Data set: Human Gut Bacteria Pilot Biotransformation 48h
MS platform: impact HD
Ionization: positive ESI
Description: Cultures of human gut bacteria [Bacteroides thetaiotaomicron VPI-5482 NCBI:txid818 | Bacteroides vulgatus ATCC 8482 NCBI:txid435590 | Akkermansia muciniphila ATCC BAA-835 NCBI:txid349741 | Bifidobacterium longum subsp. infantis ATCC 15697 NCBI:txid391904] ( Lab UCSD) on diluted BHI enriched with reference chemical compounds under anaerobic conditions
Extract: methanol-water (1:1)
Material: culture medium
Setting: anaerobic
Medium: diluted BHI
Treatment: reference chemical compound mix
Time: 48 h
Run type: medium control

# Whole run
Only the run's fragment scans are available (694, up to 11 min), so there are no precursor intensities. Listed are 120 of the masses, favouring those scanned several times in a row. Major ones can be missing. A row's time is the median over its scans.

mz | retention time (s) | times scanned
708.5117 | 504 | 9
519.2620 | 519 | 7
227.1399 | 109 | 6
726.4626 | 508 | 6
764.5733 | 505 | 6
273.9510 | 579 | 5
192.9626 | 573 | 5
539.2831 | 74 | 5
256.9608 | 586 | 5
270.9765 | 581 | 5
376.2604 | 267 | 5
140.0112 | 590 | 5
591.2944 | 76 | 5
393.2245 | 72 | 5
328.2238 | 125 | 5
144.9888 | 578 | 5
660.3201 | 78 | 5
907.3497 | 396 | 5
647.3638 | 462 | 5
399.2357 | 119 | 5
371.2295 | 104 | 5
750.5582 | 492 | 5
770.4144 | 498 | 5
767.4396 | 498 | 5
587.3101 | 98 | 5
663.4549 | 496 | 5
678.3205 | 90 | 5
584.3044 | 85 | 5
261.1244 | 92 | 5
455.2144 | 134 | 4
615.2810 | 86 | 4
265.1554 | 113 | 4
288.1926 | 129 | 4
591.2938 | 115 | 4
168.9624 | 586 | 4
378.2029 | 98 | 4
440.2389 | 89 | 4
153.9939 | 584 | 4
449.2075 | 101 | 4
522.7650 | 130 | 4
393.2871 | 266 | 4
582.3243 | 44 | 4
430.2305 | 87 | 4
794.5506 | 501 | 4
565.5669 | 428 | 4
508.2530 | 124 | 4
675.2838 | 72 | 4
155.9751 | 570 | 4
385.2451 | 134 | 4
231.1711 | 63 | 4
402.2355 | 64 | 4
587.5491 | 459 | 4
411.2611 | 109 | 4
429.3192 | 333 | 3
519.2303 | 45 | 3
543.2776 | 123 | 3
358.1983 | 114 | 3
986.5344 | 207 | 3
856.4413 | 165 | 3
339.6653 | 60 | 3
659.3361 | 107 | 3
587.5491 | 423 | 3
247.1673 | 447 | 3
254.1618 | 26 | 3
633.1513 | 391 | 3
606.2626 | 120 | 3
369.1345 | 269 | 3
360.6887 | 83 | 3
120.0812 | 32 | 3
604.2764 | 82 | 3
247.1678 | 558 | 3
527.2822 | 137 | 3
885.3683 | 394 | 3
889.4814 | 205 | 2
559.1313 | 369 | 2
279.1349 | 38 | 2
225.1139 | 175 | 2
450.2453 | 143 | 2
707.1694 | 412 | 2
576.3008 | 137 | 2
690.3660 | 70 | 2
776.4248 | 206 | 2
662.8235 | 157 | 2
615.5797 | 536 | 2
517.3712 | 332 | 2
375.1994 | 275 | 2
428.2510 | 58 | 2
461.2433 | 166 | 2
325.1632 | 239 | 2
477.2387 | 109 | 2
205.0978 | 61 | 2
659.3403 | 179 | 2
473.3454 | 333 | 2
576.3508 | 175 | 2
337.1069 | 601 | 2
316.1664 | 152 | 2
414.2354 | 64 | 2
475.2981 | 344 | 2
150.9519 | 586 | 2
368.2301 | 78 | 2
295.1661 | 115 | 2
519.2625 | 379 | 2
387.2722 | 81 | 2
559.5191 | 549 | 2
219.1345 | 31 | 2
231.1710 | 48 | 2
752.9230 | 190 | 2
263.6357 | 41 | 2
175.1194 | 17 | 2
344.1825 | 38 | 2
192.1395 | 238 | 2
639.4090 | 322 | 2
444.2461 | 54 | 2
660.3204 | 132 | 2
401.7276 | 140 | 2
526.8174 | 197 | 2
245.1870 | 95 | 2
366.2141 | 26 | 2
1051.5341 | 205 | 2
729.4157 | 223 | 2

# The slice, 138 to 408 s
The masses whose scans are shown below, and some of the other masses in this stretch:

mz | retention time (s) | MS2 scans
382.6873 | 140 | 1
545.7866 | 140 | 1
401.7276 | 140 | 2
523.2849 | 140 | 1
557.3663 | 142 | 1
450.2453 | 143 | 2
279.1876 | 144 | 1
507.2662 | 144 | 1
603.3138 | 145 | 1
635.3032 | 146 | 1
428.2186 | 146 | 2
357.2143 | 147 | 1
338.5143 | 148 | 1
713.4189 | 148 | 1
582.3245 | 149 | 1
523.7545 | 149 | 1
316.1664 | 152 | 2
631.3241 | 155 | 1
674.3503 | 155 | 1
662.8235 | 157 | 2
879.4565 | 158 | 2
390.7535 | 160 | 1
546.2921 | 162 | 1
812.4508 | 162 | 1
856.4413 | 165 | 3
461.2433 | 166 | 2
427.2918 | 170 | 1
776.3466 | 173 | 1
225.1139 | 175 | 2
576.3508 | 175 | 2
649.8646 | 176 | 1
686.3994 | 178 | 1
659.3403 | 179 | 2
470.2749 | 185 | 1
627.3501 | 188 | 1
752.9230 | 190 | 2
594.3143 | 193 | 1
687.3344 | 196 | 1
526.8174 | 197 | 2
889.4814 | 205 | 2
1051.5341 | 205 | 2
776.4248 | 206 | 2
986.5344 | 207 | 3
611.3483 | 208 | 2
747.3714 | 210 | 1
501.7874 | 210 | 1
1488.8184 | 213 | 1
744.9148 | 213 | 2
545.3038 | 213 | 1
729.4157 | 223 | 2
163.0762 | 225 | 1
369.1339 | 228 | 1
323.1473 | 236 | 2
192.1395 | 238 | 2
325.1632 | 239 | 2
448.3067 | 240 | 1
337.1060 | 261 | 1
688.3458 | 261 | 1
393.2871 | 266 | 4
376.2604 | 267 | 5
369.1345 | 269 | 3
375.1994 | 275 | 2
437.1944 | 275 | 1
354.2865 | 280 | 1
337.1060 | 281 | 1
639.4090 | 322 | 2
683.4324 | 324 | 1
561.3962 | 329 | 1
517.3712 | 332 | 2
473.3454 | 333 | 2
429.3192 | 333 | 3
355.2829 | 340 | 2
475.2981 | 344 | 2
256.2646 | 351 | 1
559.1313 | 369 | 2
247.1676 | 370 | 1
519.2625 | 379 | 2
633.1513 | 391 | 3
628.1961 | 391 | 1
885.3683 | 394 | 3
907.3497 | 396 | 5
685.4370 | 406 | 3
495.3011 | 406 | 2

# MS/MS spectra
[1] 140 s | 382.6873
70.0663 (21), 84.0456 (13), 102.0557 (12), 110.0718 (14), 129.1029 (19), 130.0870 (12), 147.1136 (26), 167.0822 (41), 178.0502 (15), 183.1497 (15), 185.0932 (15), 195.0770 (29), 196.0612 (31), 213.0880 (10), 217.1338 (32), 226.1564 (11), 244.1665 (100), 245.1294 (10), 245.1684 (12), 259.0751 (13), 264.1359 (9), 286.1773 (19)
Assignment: By mass alone: 147.1136 C6H15N2O2+, 130.0870 C6H12NO2+, 129.1029 C6H13N2O+, 110.0718 C5H8N3+, 102.0557 C4H8NO2+, 84.0456 C4H6NO+.

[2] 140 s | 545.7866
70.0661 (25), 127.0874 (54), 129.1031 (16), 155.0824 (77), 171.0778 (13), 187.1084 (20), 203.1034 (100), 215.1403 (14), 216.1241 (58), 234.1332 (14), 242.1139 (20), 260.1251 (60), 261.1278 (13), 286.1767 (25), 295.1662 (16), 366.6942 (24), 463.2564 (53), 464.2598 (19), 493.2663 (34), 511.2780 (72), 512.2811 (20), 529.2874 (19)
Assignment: By mass alone: 155.0824 C7H11N2O2+, 129.1031 C6H13N2O+, 127.0874 C6H11N2O+, 70.0661 C4H8N+. Possible markers: 70.0661 (proline immonium).

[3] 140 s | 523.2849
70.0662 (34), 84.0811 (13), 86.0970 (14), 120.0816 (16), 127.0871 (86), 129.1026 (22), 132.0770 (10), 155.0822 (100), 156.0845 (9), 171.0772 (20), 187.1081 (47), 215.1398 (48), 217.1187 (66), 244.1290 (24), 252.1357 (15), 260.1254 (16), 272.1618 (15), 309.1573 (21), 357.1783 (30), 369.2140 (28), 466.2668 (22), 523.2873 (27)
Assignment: By mass alone: 171.0772 C7H11N2O3+, 155.0822 C7H11N2O2+, 127.0871 C6H11N2O+, 120.0816 C8H10N+, 86.0970 C5H12N+, 84.0811 C5H10N+, 70.0662 C4H8N+. Possible markers: 120.0816 (phenylalanine immonium), 70.0662 (proline immonium). Candidate ion formulas, none certain: C27H43N2O6S+ 0.44.

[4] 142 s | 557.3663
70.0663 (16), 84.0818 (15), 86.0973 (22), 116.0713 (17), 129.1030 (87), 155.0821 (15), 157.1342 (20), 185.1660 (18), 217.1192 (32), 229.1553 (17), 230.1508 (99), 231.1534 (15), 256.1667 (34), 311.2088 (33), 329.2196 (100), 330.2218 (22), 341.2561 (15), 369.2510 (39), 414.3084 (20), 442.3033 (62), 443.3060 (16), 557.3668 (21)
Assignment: Tentatively CCC(C)C(NC(=O)C(NC(=O)C(CCCCN)NC(=O)C(N)C(C)O)C(C)C)C(=O)N1CCCC1C(=O)O or a related isomer (C26H48N6O7, [M+H]+).
Chance of each structure for C26H48N6O7 [M+H]+:
CCC(C)C(NC(=O)C(NC(=O)C(CCCCN)NC(=O)C(N)C(C)O)C(C)C)C(=O)N1CCCC1C(=O)O (37%)
none of these (63%)
Peaks:
70.0663 C4H8N+
84.0818 C5H10N+
86.0973 C5H12N+
116.0713 C5H10NO2+
129.1030 C6H13N2O+
155.0821 C7H11N2O2+
157.1342 C8H17N2O+
185.1660 C10H21N2O+
217.1192 C9H17N2O4+
229.1553 C11H21N2O3+
230.1508 C10H20N3O3+
256.1667 C12H22N3O3+
329.2196 C15H29N4O4+
341.2561 C17H33N4O3+
369.2510 C18H33N4O4+
414.3084 C20H40N5O4+
442.3033 C21H40N5O5+
557.3668 C26H49N6O7+ (precursor)

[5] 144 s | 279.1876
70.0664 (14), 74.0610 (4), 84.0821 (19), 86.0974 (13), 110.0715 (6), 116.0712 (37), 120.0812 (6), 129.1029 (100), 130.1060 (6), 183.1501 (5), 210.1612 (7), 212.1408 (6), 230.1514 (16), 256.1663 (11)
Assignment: By mass alone: 120.0812 C8H10N+, 86.0974 C5H12N+.

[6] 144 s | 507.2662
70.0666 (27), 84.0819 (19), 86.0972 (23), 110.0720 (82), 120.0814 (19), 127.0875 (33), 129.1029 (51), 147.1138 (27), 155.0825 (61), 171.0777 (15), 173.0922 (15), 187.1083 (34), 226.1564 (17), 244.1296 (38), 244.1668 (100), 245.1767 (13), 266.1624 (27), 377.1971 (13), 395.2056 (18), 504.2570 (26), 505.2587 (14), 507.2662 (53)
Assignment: By mass alone: 173.0922 C7H13N2O3+, 155.0825 C7H11N2O2+, 147.1138 C6H15N2O2+, 129.1029 C6H13N2O+, 127.0875 C6H11N2O+, 120.0814 C8H10N+, 86.0972 C5H12N+, 84.0819 C5H10N+. Possible markers: 120.0814 (phenylalanine immonium), 86.0972 (leucine or isoleucine immonium), 84.0819 (lysine or pipecolate immonium).

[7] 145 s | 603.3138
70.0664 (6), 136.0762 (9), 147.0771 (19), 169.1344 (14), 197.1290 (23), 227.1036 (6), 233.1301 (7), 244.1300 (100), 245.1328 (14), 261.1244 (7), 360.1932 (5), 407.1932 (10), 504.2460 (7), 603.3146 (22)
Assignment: Likely CC(C)C(N)C(=O)N1CCCC1C(=O)NC(Cc1ccc(O)cc1)C(=O)N1CCCC1C(=O)NC(CCC(N)=O)C(=O)O or a close isomer (C29H42N6O8, [M+H]+).
Peaks:
70.0664 C4H8N+
136.0762 C8H10NO+
147.0771 C5H11N2O3+
169.1344 C9H17N2O+
197.1290 C10H17N2O2+
227.1036 C10H15N2O4+
233.1301 C13H17N2O2+
244.1300 C10H18N3O4+
261.1244 C14H17N2O3+
360.1932 C19H26N3O4+
407.1932 C19H27N4O6+
504.2460 C24H34N5O7+ (loss of C5H9NO)
603.3146 C29H43N6O8+ (precursor)

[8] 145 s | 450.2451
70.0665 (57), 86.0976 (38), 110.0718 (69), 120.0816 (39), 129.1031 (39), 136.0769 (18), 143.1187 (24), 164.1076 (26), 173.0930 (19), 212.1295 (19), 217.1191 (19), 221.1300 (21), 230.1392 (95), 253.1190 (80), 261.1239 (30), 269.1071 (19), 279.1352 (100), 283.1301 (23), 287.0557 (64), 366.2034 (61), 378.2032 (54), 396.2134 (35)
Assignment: Probably not a sample metabolite as such: magnesium adduct ion, MgC18H39N4O5Cl+. A better scan would help confirm this.

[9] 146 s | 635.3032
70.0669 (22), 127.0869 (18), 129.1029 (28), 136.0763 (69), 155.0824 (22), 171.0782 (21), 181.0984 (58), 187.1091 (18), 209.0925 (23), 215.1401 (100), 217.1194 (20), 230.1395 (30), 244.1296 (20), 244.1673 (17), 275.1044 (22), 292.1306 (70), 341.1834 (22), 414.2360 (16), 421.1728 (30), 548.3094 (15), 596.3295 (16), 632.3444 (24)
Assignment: Ion formula probably C29H43N6O10+. A better scan would help confirm this.
Peaks:
127.0869 C6H11N2O+
129.1029 C6H13N2O+
136.0763 C8H10NO+
155.0824 C7H11N2O2+
171.0782 C7H11N2O3+
181.0984 C9H13N2O2+
187.1091 C8H15N2O3+
209.0925 C10H13N2O3+
215.1401 C10H19N2O3+
217.1194 C9H17N2O4+
230.1395 C11H20NO4+
244.1296 C10H18N3O4+
244.1673 C11H22N3O3+
292.1306 C14H18N3O4+
421.1728 C19H25N4O7+
548.3094 C27H42N5O7+ (loss of C2HNO3)

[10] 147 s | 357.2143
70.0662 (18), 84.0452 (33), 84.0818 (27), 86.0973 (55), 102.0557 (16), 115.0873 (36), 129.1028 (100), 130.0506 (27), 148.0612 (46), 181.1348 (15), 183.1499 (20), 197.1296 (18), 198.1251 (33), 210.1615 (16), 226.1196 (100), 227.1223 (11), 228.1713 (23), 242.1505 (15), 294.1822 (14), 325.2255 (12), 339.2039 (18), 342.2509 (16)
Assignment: Likely formula C16H28N4O5 ([M+H]+, ion C16H29N4O5+).
Peaks:
70.0662 C4H8N+
84.0452 C4H6NO+
84.0818 C5H10N+
86.0973 C5H12N+
102.0557 C4H8NO2+
115.0873 C5H11N2O+
129.1028 C6H13N2O+
130.0506 C5H8NO3+
148.0612 C5H10NO4+
181.1348 C10H17N2O+
183.1499 C10H19N2O+
197.1296 C10H17N2O2+
198.1251 C9H16N3O2+
210.1615 C11H20N3O+
226.1196 C10H16N3O3+
228.1713 C11H22N3O2+
242.1505 C11H20N3O3+
294.1822 C15H24N3O3+ (loss of CH5NO2)
339.2039 C16H27N4O4+ (loss of H2O)

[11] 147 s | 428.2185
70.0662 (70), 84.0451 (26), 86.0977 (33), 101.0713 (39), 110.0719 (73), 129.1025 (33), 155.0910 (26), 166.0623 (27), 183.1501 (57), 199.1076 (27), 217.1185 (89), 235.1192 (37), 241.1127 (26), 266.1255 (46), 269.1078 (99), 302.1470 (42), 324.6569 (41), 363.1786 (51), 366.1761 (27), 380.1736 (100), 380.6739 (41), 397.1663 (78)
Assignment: By mass alone: 110.0719 C5H8N3+, 101.0713 C4H9N2O+, 86.0977 C5H12N+, 84.0451 C4H6NO+, 70.0662 C4H8N+. Possible markers: 110.0719 (histidine immonium), 86.0977 (leucine or isoleucine immonium), 84.0451 (glutamate or glutamine fragment).

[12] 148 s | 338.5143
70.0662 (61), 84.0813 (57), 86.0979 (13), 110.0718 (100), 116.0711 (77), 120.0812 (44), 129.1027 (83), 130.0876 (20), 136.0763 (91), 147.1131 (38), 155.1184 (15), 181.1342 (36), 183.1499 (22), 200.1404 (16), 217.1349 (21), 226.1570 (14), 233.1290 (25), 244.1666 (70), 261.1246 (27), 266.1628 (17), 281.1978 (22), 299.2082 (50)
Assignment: By mass alone: 136.0763 C8H10NO+, 130.0876 C6H12NO2+, 120.0812 C8H10N+, 116.0711 C5H10NO2+, 110.0718 C5H8N3+, 84.0813 C5H10N+, 70.0662 C4H8N+. Possible markers: 136.0763 (tyrosine immonium), 120.0812 (phenylalanine immonium), 110.0718 (histidine immonium).

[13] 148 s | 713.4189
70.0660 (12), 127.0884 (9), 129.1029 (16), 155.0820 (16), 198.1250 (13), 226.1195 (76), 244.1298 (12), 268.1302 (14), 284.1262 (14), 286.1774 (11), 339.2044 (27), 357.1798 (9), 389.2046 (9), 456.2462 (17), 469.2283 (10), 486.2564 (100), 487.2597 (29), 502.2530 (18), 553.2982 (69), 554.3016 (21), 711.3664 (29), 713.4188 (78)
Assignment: Comes out with scan 10, and the two masses fit one molecule, C16H28N4O5, as [M+H]+ there and [2M+H]+ here. Without that clue: By mass alone: 129.1029 C6H13N2O+, 70.0660 C4H8N+.

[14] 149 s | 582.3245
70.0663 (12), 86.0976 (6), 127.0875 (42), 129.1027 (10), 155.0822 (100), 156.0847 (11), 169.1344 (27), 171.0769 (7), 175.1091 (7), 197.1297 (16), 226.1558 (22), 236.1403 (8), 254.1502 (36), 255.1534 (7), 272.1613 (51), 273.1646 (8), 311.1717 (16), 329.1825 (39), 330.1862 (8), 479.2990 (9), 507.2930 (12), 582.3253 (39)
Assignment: Neutral losses: C2H5NO2 to 507.2930. By mass alone: 171.0769 C7H11N2O3+, 169.1344 C9H17N2O+, 155.0822 C7H11N2O2+, 127.0875 C6H11N2O+, 86.0976 C5H12N+.

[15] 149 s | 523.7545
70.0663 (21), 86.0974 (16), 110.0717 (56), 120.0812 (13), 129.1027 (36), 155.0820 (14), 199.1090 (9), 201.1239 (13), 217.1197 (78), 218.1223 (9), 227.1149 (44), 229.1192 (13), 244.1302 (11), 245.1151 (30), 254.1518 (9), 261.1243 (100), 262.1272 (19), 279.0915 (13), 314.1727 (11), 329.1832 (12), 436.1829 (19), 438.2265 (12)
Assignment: By mass alone: 120.0812 C8H10N+, 110.0717 C5H8N3+, 86.0974 C5H12N+. Possible markers: 110.0717 (histidine immonium), 86.0974 (leucine or isoleucine immonium).

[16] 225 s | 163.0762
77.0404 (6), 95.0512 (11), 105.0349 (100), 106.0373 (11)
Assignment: Ion formula probably C10H11O2+. A better scan would help confirm this.
Chance of each structure:
Benzoylacetone, CC(=O)CC(=O)c1ccccc1 as [M+H]+ (19%)
2-hydroxypropyl benzoate, CC(O)COC(=O)c1ccccc1 as [M+H-H2O]+ (7%)
Allyl benzoate, C=CCOC(=O)c1ccccc1 as [M+H]+ (4%)
none of these (70%)
Peaks:
105.0349 C7H5O+ (loss of C3H6O)

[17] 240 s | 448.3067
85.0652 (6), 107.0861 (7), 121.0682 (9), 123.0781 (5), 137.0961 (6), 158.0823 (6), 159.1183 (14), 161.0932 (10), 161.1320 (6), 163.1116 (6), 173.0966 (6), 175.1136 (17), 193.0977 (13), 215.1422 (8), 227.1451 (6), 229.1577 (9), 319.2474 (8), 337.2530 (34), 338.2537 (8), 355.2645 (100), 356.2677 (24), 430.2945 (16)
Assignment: Composition C26H42NO5+; not identified further. A better scan would help confirm this.
Peaks:
85.0652 C5H9O+
107.0861 C8H11+
137.0961 C9H13O+
158.0823 C7H12NO3+
159.1183 C12H15+
163.1116 C11H15O+
173.0966 C12H13O+
227.1451 C16H19O+
337.2530 C24H33O+
355.2645 C24H35O2+ (loss of C2H7NO3)

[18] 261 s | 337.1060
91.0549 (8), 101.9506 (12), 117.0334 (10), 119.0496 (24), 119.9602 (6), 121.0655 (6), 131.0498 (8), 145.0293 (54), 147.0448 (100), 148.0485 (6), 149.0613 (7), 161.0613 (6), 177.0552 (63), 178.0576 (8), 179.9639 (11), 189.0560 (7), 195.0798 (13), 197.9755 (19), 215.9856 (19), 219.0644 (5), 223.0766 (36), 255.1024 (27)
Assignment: By mass alone: 121.0655 C8H9O+, 91.0549 C7H7+.

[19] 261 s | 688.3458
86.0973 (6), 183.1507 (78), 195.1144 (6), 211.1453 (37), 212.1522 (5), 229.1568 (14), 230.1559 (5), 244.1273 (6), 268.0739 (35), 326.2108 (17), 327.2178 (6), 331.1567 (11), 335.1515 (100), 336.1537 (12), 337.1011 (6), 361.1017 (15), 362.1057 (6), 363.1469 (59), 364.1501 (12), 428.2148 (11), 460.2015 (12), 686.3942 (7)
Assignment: By mass alone: 86.0973 C5H12N+.

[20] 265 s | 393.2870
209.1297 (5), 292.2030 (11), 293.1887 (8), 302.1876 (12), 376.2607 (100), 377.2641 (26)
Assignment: Tentatively CC(C)(C)C(=O)Nc1cc(NC(=O)C(C)(C)C)cc(NC(=O)C(C)(C)C)c1 (C21H33N3O3, [M+NH4]+).
Chance of each structure for C21H33N3O3 [M+NH4]+:
CC(C)(C)C(=O)Nc1cc(NC(=O)C(C)(C)C)cc(NC(=O)C(C)(C)C)c1 (67%)
N-[3,5-bis(2-methylbutanoylamino)phenyl]-2-methylbutanamide, CCC(C)C(=O)Nc1cc(NC(=O)C(C)CC)cc(NC(=O)C(C)CC)c1 (5%)
none of these (28%)
Peaks:
209.1297 C11H17N2O2+
292.2030 C16H26N3O2+
293.1887 C16H25N2O3+
376.2607 C21H34N3O3+ (loss of NH3)

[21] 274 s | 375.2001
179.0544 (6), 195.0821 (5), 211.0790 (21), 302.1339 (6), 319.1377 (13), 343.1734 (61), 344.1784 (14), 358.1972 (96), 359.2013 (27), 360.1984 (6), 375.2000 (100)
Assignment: Ion formula probably C22H31O3S+.
Chance of each structure for C22H30O3S [M+H]+:
Cc1cc(S(=O)c2cc(C)c(O)c(C(C)(C)C)c2)cc(C(C)(C)C)c1O (24%)
Cc1cc(O)c(C(C)(C)C)cc1S(=O)c1cc(C(C)(C)C)c(O)cc1C (23%)
Cc1cc(O)cc(C(C)(C)C)c1S(=O)c1c(C)cc(O)cc1C(C)(C)C (4%)
none of these (49%)
Peaks:
195.0821 C14H11O+
211.0790 C11H15O2S+
319.1377 C18H23O3S+ (loss of C4H8)
343.1734 C21H27O2S+ (loss of CH4O)
358.1972 C22H30O2S+•
375.2000 C22H31O3S+ (precursor)

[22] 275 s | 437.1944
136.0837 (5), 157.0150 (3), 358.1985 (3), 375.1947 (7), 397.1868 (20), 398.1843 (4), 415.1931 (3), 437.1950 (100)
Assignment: Ion formula probably C24H30NaO6+. A better scan would help confirm this.

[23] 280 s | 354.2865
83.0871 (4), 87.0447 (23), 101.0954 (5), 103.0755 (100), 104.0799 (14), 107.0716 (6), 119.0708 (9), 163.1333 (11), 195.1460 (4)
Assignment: Likely formula C17H36O6 ([M+NH4]+, ion C17H40NO6+). Likely class: Organooxygen compounds.
Chance of each structure for C17H36O6 [M+NH4]+:
CCCCOCCOCCOCOCCOCCOCCCC (45%)
CC(C)COCCOCCOCOCCOCCOCC(C)C (3%)
none of these (52%)
Peaks:
87.0447 C4H7O2+
103.0755 C5H11O2+
107.0716 C4H11O3+
119.0708 C5H11O3+
163.1333 C8H19O3+

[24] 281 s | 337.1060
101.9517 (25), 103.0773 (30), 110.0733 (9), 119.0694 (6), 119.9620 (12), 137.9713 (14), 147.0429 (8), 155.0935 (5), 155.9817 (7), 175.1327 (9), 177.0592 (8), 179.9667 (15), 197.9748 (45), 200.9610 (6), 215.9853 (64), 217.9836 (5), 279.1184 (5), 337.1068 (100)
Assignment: Composition C18H18NaO5+; not identified further. Another ion of the same compound would help confirm this. Some main peaks are unassigned, so the spectrum may be mixed.

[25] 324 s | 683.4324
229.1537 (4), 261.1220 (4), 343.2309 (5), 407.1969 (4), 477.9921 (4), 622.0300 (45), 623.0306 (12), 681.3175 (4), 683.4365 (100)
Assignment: Ion formula probably C35H64NaO11+. Another ion of the same compound would help confirm this.

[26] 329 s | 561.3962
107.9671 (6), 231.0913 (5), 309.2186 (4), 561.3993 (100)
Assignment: Ion formula probably C28H58NaO9+. Another ion of the same compound would help confirm this.

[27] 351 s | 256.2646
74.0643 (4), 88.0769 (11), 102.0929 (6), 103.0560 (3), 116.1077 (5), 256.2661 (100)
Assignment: Likely Palmitamide, CCCCCCCCCCCCCCCC(N)=O or a close isomer (C16H33NO, [M+H]+).
Chance of each structure for C16H33NO [M+H]+:
Palmitamide, CCCCCCCCCCCCCCCC(N)=O (38%)
N-tetradecylacetamide, CCCCCCCCCCCCCCNC(C)=O (3%)
none of these (59%)
Peaks:
88.0769 C4H10NO+
116.1077 C6H14NO+
256.2661 C16H34NO+ (precursor)

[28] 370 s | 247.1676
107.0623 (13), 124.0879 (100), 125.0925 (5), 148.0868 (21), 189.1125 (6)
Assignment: Ion formula probably C12H19N6+. A better scan would help confirm this.
Peaks:
124.0879 C6H10N3+
148.0868 C8H10N3+ (loss of C4H9N3)

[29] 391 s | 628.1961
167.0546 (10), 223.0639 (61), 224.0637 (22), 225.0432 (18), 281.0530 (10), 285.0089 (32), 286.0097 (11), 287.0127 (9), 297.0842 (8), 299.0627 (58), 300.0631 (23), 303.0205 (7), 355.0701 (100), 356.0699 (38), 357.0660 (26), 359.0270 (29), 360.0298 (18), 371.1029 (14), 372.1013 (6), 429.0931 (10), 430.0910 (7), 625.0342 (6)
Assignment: Reads as siloxane background ion.

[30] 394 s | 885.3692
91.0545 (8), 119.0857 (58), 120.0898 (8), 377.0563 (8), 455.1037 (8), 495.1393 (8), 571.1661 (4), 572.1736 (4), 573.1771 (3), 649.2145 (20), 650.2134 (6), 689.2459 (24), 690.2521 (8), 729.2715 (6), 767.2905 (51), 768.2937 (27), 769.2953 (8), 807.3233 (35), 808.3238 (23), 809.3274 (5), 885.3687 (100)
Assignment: Tentatively CC(C)(c1ccccc1)c1ccc(OP2(=O)OCC3(CO2)COP(=O)(Oc2ccc(C(C)(C)c4ccccc4)cc2C(C)(C)c2ccccc2)OC3)c(C(C)(C)c2ccccc2)c1 (C53H58O8P2, [M+H]+).
Chance of each structure for C53H58O8P2 [M+H]+:
CC(C)(c1ccccc1)c1ccc(OP2(=O)OCC3(CO2)COP(=O)(Oc2ccc(C(C)(C)c4ccccc4)cc2C(C)(C)c2ccccc2)OC3)c(C(C)(C)c2ccccc2)c1 (55%)
none of these (45%)
Peaks:
91.0545 C7H7+
119.0857 C9H11+
377.0563 C14H19O8P2+
455.1037 C20H25O8P2+
571.1661 C29H33O8P2+
573.1771 C36H31O3P2+
650.2134 C42H36O3P2+•
768.2937 C51H46O3P2+•
807.3233 C47H53O8P2+ (loss of C6H6)
885.3687 C53H59O8P2+ (precursor)

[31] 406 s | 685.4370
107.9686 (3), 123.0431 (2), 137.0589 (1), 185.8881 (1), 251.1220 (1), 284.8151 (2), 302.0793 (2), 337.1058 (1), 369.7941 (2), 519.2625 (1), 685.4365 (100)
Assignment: Ion formula probably C42H63NaO4P+. Another ion of the same compound would help confirm this.

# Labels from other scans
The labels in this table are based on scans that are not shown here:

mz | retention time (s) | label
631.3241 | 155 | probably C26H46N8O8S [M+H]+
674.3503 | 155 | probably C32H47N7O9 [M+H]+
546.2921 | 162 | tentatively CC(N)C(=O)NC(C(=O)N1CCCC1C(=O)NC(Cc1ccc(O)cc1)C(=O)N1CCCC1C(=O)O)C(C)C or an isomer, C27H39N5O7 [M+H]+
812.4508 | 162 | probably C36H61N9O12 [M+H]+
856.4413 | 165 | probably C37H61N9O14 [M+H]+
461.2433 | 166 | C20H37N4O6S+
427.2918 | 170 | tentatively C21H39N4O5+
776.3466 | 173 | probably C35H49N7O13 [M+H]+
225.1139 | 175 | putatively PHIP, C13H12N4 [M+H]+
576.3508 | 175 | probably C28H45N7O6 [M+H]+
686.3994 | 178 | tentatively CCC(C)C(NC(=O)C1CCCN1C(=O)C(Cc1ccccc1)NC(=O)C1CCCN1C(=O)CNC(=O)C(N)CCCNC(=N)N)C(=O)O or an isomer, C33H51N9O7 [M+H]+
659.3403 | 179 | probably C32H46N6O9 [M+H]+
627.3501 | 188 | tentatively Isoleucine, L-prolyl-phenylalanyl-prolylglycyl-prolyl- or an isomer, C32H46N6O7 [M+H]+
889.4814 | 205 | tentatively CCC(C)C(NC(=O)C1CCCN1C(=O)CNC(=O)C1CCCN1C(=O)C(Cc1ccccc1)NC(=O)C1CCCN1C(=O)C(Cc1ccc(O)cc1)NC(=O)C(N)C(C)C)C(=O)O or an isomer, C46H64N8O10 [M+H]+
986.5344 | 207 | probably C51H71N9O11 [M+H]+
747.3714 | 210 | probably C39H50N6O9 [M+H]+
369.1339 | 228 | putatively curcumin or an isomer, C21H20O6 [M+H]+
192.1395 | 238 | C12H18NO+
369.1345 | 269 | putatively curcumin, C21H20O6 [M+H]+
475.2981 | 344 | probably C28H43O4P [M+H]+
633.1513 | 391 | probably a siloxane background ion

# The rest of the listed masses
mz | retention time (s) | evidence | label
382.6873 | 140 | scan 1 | not assigned
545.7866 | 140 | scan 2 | not assigned
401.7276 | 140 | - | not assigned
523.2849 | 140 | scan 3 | not assigned
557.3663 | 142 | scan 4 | tentatively CCC(C)C(NC(=O)C(NC(=O)C(CCCCN)NC(=O)C(N)C(C)O)C(C)C)C(=O)N1CCCC1C(=O)O or an isomer, C26H48N6O7 [M+H]+
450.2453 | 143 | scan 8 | probably a magnesium adduct ion
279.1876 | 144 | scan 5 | not assigned
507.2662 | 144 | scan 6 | not assigned
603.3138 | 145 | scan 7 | likely CC(C)C(N)C(=O)N1CCCC1C(=O)NC(Cc1ccc(O)cc1)C(=O)N1CCCC1C(=O)NC(CCC(N)=O)C(=O)O or an isomer, C29H42N6O8 [M+H]+
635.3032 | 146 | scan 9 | tentatively C29H43N6O10+
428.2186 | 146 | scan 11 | not assigned
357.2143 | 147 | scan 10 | probably C16H28N4O5 [M+H]+
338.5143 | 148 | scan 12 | not assigned
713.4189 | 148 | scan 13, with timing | probably [2M+H]+ of the molecule that gives 357.2143 (C16H28N4O5)
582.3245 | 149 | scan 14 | not assigned
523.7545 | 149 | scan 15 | not assigned
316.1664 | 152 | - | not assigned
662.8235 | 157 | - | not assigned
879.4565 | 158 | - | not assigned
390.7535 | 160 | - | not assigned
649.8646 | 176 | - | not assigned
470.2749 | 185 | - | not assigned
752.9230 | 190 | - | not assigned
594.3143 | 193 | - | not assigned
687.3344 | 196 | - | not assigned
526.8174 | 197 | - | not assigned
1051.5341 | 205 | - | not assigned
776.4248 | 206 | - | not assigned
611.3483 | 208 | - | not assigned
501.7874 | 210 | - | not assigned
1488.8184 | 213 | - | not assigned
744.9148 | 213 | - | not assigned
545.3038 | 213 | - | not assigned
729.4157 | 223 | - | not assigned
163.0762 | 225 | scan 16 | tentatively C10H11O2+
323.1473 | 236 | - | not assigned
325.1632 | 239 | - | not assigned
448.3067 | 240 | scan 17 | probably C26H42NO5+
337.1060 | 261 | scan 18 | not assigned
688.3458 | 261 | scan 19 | not assigned
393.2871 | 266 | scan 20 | tentatively CC(C)(C)C(=O)Nc1cc(NC(=O)C(C)(C)C)cc(NC(=O)C(C)(C)C)c1, C21H33N3O3 [M+NH4]+, usually a lab contaminant
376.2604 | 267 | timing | probably [M+H]+ of the molecule that gives 393.2871 (C21H33N3O3), usually a lab contaminant
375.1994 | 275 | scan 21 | tentatively C22H31O3S+
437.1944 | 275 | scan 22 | tentatively C24H30NaO6+
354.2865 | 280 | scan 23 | probably C17H36O6 [M+NH4]+
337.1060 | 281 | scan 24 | probably C18H18NaO5+ (the spectrum may be mixed)
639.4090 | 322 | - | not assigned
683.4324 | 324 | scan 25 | tentatively C35H64NaO11+
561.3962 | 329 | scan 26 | tentatively C28H58NaO9+
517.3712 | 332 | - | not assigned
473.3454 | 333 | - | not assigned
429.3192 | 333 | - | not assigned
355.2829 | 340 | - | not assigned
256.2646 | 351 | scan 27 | likely Palmitamide or an isomer, C16H33NO [M+H]+, usually a lab contaminant
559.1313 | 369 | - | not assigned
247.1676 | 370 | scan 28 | tentatively C12H19N6+
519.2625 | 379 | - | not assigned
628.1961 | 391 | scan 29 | probably a siloxane background ion
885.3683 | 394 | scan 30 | tentatively CC(C)(c1ccccc1)c1ccc(OP2(=O)OCC3(CO2)COP(=O)(Oc2ccc(C(C)(C)c4ccccc4)cc2C(C)(C)c2ccccc2)OC3)c(C(C)(C)c2ccccc2)c1, C53H58O8P2 [M+H]+, usually a lab contaminant
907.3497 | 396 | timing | probably [M+Na]+ of the molecule that gives 885.3683 (C53H58O8P2), usually a lab contaminant
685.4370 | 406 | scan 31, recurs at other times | tentatively C42H63NaO4P+ (perhaps background, or a peak's tail)
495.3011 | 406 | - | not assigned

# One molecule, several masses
- At 147 s, 2 masses probably come from one molecule, C16H28N4O5: 357.2143 [M+H]+ and 713.4189 [2M+H]+.
- At 266 s, 2 masses probably come from one molecule, tentatively CC(C)(C)C(=O)Nc1cc(NC(=O)C(C)(C)C)cc(NC(=O)C(C)(C)C)c1 (C21H33N3O3), usually a lab contaminant: 393.2871 [M+NH4]+ and 376.2604 [M+H]+.
- At 394 s, 2 masses probably come from one molecule, tentatively CC(C)(c1ccccc1)c1ccc(OP2(=O)OCC3(CO2)COP(=O)(Oc2ccc(C(C)(C)c4ccccc4)cc2C(C)(C)c2ccccc2)OC3)c(C(C)(C)c2ccccc2)c1 (C53H58O8P2), usually a lab contaminant: 885.3683 [M+H]+ and 907.3497 [M+Na]+.